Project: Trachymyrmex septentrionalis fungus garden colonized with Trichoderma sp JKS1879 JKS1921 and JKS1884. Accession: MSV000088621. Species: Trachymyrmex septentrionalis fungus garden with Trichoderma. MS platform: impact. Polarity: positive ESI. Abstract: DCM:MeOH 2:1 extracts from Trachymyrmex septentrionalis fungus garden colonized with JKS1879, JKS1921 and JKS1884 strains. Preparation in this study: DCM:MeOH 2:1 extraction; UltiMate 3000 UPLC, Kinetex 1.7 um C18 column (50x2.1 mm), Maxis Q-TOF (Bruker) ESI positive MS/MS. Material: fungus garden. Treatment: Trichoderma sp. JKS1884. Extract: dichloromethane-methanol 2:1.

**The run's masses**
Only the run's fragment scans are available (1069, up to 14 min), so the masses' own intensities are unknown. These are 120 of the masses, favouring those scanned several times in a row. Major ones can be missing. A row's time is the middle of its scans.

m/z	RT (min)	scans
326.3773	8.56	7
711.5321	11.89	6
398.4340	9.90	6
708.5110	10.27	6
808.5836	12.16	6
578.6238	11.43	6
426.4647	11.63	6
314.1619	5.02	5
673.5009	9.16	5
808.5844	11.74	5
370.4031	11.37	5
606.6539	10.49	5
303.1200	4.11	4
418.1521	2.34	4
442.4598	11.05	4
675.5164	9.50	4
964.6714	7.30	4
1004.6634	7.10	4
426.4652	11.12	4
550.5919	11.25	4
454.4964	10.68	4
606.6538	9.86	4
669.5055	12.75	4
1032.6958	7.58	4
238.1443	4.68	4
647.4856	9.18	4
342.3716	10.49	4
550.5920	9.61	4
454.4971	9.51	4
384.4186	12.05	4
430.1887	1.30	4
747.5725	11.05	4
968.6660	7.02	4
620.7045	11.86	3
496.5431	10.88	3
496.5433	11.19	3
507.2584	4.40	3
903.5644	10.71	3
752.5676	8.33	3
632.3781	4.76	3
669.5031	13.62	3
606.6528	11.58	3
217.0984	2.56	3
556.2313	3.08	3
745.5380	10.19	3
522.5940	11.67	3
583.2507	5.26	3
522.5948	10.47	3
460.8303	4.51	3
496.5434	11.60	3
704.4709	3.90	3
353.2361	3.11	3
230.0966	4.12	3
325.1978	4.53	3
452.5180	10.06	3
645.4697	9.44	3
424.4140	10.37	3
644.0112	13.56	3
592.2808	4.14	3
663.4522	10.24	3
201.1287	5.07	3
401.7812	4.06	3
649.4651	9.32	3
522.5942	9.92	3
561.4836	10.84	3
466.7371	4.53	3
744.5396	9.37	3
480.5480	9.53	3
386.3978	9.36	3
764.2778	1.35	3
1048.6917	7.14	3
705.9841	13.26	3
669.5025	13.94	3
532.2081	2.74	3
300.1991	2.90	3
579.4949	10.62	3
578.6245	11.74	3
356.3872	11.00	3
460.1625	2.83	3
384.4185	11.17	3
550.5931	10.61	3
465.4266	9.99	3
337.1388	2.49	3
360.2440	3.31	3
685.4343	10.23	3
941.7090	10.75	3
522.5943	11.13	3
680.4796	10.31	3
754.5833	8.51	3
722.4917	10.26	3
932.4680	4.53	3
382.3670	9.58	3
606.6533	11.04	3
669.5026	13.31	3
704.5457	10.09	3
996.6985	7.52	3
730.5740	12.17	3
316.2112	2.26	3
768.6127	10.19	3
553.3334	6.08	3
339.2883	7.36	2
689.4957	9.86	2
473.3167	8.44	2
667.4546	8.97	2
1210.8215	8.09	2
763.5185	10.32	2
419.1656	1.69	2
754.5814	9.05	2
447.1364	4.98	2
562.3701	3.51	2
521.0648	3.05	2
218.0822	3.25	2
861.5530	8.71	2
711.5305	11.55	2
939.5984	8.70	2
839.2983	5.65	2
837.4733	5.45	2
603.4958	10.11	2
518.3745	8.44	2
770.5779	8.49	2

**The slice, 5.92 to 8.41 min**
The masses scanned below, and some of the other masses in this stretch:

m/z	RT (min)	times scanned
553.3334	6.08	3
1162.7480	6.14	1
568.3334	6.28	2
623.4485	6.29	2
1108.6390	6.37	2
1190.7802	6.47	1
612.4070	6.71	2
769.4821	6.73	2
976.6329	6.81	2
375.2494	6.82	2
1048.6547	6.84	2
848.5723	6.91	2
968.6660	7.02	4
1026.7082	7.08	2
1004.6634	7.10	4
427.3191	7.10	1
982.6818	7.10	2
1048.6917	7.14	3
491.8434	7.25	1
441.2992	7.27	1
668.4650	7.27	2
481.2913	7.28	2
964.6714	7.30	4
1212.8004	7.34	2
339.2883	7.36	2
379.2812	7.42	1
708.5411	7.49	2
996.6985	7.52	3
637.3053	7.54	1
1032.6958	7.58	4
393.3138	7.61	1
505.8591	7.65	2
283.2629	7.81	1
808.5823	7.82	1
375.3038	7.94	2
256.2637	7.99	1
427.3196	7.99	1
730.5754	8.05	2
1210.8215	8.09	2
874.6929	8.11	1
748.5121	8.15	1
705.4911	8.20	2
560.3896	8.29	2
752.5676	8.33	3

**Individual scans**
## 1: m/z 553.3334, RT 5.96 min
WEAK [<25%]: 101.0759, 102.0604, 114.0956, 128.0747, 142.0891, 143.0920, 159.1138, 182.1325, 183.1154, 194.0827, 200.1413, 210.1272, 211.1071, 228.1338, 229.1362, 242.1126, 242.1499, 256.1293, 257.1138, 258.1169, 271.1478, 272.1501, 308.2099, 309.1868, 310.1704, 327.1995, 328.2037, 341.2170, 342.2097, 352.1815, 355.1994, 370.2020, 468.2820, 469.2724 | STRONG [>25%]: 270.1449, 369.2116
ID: Ion formula probably C26H45N6O7+. This scan alone may not settle the call. (p = 0.79)

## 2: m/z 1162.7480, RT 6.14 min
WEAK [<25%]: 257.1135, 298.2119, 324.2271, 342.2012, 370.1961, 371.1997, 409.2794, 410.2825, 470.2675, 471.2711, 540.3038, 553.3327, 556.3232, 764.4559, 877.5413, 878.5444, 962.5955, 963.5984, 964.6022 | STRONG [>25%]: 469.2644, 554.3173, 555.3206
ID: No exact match. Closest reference: Trichodermide D, CCC(C)C(NC(=O)C(CCC(N)=O)NC(=O)C(C)(C)NC(C)=O)C(=O)NC(C(=O)NC(C)(C)C(=O)N1CCCC1C(=O)NC(C(=O)NC(CC(C)C)C(=O)NC(C)(C)C(=O)N1CCCC1C(=O)NC(CO)C(C)C)C(C)CC)C(C)C ([M+H]+ 1161.7606), shifted by +0.9840 (+O -HN). Likely C57H99N11O14, observed as [M+H]+. Most simply NH replaced by O (such as amide to acid), position undetermined.

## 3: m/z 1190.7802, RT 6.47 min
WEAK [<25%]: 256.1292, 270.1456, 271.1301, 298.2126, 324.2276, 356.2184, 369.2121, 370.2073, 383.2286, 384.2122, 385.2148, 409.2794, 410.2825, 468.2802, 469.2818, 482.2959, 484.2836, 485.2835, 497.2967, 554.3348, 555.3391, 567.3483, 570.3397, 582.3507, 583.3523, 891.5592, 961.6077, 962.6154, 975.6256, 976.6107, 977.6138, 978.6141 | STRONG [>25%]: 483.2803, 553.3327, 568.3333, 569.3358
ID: Ion formula probably C59H104N11O14+. Much of the strong signal is not assigned to this ion.

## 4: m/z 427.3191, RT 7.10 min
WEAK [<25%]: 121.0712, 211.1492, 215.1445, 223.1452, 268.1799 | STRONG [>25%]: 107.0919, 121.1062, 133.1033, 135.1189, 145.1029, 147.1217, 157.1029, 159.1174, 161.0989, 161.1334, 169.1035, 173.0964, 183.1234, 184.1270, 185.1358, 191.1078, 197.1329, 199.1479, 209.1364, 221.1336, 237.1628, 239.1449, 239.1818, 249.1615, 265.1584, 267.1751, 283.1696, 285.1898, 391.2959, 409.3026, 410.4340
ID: Fragments: 267.1751 C19H23O+, 173.0964 C12H13O+. Composition C28H43O3+; not identified further. (p = 0.99)

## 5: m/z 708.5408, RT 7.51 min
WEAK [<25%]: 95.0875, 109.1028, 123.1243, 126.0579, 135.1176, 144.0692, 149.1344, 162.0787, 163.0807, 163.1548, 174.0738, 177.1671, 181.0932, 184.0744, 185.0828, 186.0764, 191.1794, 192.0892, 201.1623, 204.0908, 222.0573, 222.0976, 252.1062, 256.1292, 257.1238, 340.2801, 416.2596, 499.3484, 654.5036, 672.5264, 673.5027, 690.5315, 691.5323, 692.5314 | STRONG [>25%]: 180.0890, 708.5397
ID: Precursor loses H2O to 690.5315, 2 H2O to 672.5264. Fragments: 690.5315 C41H72NO7+, 672.5264 C41H70NO6+, 222.0976 C8H16NO6+, 191.1794 C14H23+, 186.0764 C8H12NO4+, 180.0890 C6H14NO5+. Tentatively Bacteriohopanetetrol carbapseudopentose ether, CC(CCC(O)C(O)C(O)COC1C(N)C(O)C(O)C1(O)CO)C1CCC2(C)C1CCC1(C)C2CCC2C3(C)CCCC(C)(C)C3CCC21C (C41H73NO8, [M+H]+). (p = 0.57).
Candidates for C41H73NO8 [M+H]+, with the chance of each: 0.57 Bacteriohopanetetrol carbapseudopentose ether, CC(CCC(O)C(O)C(O)COC1C(N)C(O)C(O)C1(O)CO)C1CCC2(C)C1CCC1(C)C2CCC2C3(C)CCCC(C)(C)C3CCC21C; 0.05 Bacteriohopanetetrol glucosamine, CC(CCC(O)C(O)C(O)COC1OC(CO)C(O)C(O)C1N)C1CCC2(C)C1CCC1(C)C2CCC2C3(C)CCCC(C)(C)C3CCC21C; 0.38 not listed

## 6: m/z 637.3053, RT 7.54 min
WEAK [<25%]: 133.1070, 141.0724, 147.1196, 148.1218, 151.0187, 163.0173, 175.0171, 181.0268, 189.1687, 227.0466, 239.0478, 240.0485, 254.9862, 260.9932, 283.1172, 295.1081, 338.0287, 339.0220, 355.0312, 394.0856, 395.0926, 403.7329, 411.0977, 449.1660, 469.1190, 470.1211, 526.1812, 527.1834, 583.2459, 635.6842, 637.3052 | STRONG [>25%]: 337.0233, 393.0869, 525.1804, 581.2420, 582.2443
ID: Ion formula probably C33H51O8P2+. (p = 0.58).
Candidates for C33H50O8P2 [M+H]+, with the chance of each: 0.47 CC(C)(C)c1ccc(OP2(=O)OCC3(CO2)COP(=O)(Oc2ccc(C(C)(C)C)cc2C(C)(C)C)OC3)c(C(C)(C)C)c1; 0.53 not listed

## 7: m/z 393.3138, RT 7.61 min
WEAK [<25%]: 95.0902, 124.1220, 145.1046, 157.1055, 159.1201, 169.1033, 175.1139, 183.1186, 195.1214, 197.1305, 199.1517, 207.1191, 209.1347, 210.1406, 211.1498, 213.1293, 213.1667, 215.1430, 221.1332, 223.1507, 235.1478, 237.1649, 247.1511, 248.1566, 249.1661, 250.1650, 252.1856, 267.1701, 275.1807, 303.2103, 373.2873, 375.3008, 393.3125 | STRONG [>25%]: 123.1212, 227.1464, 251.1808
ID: Ion formula probably C28H41O+. Much of the strong signal is not assigned to this ion.

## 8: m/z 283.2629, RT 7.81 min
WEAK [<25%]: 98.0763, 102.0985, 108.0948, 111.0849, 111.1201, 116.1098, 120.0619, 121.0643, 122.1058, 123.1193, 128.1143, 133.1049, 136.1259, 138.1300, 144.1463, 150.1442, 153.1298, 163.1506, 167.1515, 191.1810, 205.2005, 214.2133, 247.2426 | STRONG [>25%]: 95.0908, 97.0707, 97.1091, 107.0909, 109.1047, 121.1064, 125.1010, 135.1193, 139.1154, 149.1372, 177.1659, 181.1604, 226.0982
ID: Precursor loses 2 H2O to 247.2426. Ion formula probably C18H35O2+. This scan alone may not settle the call. Much of the strong signal is not assigned to this ion.

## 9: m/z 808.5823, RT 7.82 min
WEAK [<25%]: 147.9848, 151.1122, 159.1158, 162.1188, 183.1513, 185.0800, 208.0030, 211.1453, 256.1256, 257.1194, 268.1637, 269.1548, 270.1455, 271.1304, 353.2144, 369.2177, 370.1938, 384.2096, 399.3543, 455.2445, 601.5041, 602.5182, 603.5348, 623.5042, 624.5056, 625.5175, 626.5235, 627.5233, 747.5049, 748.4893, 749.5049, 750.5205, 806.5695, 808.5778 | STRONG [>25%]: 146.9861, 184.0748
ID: A weak lead: PC 38:5, C46H82NO8P, [M+H]+. This scan alone may not settle the call. (p = 0.62)

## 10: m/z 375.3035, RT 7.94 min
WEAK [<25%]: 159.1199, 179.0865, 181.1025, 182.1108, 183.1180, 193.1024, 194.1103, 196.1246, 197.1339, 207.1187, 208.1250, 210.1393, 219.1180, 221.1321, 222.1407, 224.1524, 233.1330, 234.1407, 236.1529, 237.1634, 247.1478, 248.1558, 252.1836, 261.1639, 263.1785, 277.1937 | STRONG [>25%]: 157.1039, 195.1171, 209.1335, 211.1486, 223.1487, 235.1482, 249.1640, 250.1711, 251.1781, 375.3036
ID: Ion formula probably C28H39+. Another ion of the same compound would help confirm this. (p = 0.52)

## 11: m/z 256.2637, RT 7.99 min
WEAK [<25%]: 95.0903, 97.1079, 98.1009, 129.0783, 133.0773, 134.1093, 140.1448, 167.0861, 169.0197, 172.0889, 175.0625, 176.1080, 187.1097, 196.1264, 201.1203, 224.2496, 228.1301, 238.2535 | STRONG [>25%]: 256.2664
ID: Ion formula probably C16H34NO+.

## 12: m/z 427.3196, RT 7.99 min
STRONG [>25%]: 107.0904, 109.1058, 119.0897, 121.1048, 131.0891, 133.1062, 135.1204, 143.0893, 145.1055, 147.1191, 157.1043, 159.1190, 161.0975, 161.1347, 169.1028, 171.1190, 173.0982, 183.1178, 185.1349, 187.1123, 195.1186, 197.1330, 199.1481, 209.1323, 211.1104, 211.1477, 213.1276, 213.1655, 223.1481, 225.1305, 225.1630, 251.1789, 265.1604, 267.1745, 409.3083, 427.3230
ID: Composition C28H43O3+; not identified further. (p = 1.00)

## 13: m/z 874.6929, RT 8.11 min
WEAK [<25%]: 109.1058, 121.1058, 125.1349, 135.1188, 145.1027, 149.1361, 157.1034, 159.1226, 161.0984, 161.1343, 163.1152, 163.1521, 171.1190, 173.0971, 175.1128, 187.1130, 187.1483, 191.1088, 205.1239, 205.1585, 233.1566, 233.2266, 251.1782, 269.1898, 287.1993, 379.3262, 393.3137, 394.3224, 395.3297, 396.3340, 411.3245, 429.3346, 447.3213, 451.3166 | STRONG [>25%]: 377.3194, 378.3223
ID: Fragment formulas: 377.3194 C28H41+, 191.1088 C12H15O2+. Ion formula probably C56H92NO6+. (p = 0.53)

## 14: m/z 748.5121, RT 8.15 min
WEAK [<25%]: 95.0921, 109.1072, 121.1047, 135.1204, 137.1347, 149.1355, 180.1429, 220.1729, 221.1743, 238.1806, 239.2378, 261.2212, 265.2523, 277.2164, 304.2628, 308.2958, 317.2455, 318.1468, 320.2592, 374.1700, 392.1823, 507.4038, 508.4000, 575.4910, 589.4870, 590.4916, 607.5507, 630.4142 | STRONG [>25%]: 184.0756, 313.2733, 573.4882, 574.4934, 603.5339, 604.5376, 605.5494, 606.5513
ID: Fragments: 604.5376 C38H70NO4+, 573.4882 C37H65O4+, 313.2733 C19H37O3+, 239.2378 C16H31O+. Ion formula probably C39H75NO10P+. (p = 0.52)

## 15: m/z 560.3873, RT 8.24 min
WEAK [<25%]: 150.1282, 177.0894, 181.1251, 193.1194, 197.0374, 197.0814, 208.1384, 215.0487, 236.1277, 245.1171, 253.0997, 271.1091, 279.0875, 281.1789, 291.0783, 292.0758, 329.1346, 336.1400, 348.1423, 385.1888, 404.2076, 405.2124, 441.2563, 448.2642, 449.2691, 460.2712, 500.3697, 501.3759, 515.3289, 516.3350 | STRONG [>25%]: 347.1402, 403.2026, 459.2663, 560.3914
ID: Ion formula probably C31H55NNaO6+. This scan alone may not settle the call. Much of the strong signal is not assigned to this ion.

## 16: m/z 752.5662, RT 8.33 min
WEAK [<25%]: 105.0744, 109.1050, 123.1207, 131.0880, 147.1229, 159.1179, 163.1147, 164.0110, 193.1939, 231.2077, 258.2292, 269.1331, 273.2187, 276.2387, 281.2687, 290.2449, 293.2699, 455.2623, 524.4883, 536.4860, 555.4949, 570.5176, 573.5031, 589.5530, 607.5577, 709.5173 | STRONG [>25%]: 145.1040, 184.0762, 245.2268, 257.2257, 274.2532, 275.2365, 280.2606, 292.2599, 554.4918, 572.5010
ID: Small ions: 159.1179 C12H15+.

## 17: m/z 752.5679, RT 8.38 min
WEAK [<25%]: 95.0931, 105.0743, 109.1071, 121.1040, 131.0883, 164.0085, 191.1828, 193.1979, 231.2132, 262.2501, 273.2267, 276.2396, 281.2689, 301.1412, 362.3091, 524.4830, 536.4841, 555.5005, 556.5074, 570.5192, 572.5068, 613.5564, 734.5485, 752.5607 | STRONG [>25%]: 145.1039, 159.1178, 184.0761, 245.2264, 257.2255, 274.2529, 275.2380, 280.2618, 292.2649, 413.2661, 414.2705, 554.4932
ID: Precursor loses C6H12O6 to 572.5068. A weak lead: HexCer 37:4;O3, C43H77NO9, [M+H]+. This scan alone may not settle the call. (p = 0.53)

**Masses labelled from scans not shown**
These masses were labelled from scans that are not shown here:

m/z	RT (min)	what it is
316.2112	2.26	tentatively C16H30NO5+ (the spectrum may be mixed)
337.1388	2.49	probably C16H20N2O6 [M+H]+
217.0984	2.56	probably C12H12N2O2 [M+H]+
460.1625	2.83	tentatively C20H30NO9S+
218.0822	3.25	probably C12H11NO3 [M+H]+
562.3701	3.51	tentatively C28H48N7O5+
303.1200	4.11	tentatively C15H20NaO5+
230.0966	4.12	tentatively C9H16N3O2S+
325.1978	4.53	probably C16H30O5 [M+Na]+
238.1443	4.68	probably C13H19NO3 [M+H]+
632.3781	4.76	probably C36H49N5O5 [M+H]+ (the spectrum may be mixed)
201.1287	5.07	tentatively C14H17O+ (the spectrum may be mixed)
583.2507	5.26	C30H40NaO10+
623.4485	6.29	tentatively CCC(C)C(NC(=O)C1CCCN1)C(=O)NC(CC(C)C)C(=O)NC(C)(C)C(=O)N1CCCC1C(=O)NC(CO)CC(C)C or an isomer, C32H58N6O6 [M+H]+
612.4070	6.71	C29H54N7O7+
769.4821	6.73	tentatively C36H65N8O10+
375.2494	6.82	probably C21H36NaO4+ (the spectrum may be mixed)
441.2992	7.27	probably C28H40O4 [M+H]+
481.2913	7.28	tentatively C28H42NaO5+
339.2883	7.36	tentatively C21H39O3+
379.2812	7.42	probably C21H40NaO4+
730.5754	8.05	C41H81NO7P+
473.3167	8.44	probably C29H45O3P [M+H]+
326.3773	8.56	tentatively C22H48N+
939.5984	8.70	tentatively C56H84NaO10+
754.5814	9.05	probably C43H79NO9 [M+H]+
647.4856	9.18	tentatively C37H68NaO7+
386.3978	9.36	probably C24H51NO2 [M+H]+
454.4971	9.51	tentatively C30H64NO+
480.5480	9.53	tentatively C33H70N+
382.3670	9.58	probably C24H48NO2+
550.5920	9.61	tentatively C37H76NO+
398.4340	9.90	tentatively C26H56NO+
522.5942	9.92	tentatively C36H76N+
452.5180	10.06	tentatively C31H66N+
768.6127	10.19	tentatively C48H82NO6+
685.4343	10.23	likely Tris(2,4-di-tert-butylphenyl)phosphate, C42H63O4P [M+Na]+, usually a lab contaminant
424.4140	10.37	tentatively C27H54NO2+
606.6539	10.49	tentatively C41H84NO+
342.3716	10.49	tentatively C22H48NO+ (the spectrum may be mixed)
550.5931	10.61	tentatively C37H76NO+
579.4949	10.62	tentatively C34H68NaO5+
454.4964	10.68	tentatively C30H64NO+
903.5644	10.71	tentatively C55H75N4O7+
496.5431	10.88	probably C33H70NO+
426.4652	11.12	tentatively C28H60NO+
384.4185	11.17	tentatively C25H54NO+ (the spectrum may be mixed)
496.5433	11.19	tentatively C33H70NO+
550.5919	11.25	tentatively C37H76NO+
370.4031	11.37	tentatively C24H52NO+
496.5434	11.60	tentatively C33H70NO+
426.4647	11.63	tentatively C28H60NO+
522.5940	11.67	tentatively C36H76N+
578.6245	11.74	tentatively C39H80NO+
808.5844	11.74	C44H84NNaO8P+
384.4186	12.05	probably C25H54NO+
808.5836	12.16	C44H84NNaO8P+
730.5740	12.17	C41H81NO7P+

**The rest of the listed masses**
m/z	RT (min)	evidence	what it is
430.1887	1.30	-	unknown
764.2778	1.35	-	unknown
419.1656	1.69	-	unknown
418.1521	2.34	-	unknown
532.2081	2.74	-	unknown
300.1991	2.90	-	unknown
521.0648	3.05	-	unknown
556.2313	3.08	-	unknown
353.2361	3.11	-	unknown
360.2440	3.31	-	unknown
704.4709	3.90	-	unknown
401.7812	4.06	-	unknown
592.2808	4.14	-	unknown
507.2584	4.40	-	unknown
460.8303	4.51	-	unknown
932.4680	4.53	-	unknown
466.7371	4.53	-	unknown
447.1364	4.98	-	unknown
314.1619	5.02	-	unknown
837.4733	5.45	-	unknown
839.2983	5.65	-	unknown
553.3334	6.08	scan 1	tentatively C26H45N6O7+
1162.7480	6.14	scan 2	probably C57H99N11O14 [M+H]+
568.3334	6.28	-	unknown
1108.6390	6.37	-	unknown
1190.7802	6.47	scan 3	tentatively C59H104N11O14+ (the spectrum may be mixed)
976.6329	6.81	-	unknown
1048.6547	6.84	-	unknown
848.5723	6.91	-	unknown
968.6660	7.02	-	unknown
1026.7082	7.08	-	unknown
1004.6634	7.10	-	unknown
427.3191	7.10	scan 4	C28H43O3+
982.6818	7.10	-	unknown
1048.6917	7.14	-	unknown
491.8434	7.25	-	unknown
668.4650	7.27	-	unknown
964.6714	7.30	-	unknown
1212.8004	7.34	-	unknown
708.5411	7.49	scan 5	tentatively Bacteriohopanetetrol carbapseudopentose ether, C41H73NO8 [M+H]+
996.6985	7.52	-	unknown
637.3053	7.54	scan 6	tentatively C33H51O8P2+
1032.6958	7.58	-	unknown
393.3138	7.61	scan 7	tentatively C28H41O+ (the spectrum may be mixed)
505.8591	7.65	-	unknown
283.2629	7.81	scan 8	tentatively C18H35O2+ (the spectrum may be mixed)
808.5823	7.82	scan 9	tentatively PC 38:5, C46H82NO8P [M+H]+
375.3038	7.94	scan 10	tentatively C28H39+
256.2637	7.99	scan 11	tentatively C16H34NO+
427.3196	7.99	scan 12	C28H43O3+
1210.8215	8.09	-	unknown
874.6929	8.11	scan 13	tentatively C56H92NO6+
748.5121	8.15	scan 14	tentatively C39H75NO10P+
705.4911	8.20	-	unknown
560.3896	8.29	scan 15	tentatively C31H55NNaO6+ (the spectrum may be mixed)
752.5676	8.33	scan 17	tentatively HexCer 37:4;O3, C43H77NO9 [M+H]+
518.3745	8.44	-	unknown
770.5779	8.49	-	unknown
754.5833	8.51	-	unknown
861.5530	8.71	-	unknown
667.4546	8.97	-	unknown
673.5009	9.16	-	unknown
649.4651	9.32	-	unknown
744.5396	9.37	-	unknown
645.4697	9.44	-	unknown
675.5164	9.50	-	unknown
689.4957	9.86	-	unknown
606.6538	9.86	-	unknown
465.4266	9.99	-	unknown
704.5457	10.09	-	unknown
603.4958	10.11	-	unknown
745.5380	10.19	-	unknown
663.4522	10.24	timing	probably [M+H]+ of the molecule that gives 685.4343 (likely Tris(2,4-di-tert-butylphenyl)phosphate), usually a lab contaminant
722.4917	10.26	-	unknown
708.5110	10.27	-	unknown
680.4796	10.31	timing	probably [M+NH4]+ of the molecule that gives 685.4343 (likely Tris(2,4-di-tert-butylphenyl)phosphate), usually a lab contaminant
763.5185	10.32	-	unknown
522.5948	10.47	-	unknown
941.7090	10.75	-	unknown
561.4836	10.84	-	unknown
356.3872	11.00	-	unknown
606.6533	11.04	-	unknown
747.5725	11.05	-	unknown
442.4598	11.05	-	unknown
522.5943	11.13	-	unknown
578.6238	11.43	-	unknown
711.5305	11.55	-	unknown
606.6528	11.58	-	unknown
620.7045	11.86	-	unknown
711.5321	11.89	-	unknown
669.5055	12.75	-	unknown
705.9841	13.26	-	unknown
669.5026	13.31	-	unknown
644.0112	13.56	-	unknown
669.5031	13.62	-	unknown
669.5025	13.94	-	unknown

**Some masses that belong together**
- At 10.23 min, 3 masses probably come from one molecule, likely Tris(2,4-di-tert-butylphenyl)phosphate (C42H63O4P), usually a lab contaminant: 685.4343 [M+Na]+, 663.4522 [M+H]+ and 680.4796 [M+NH4]+.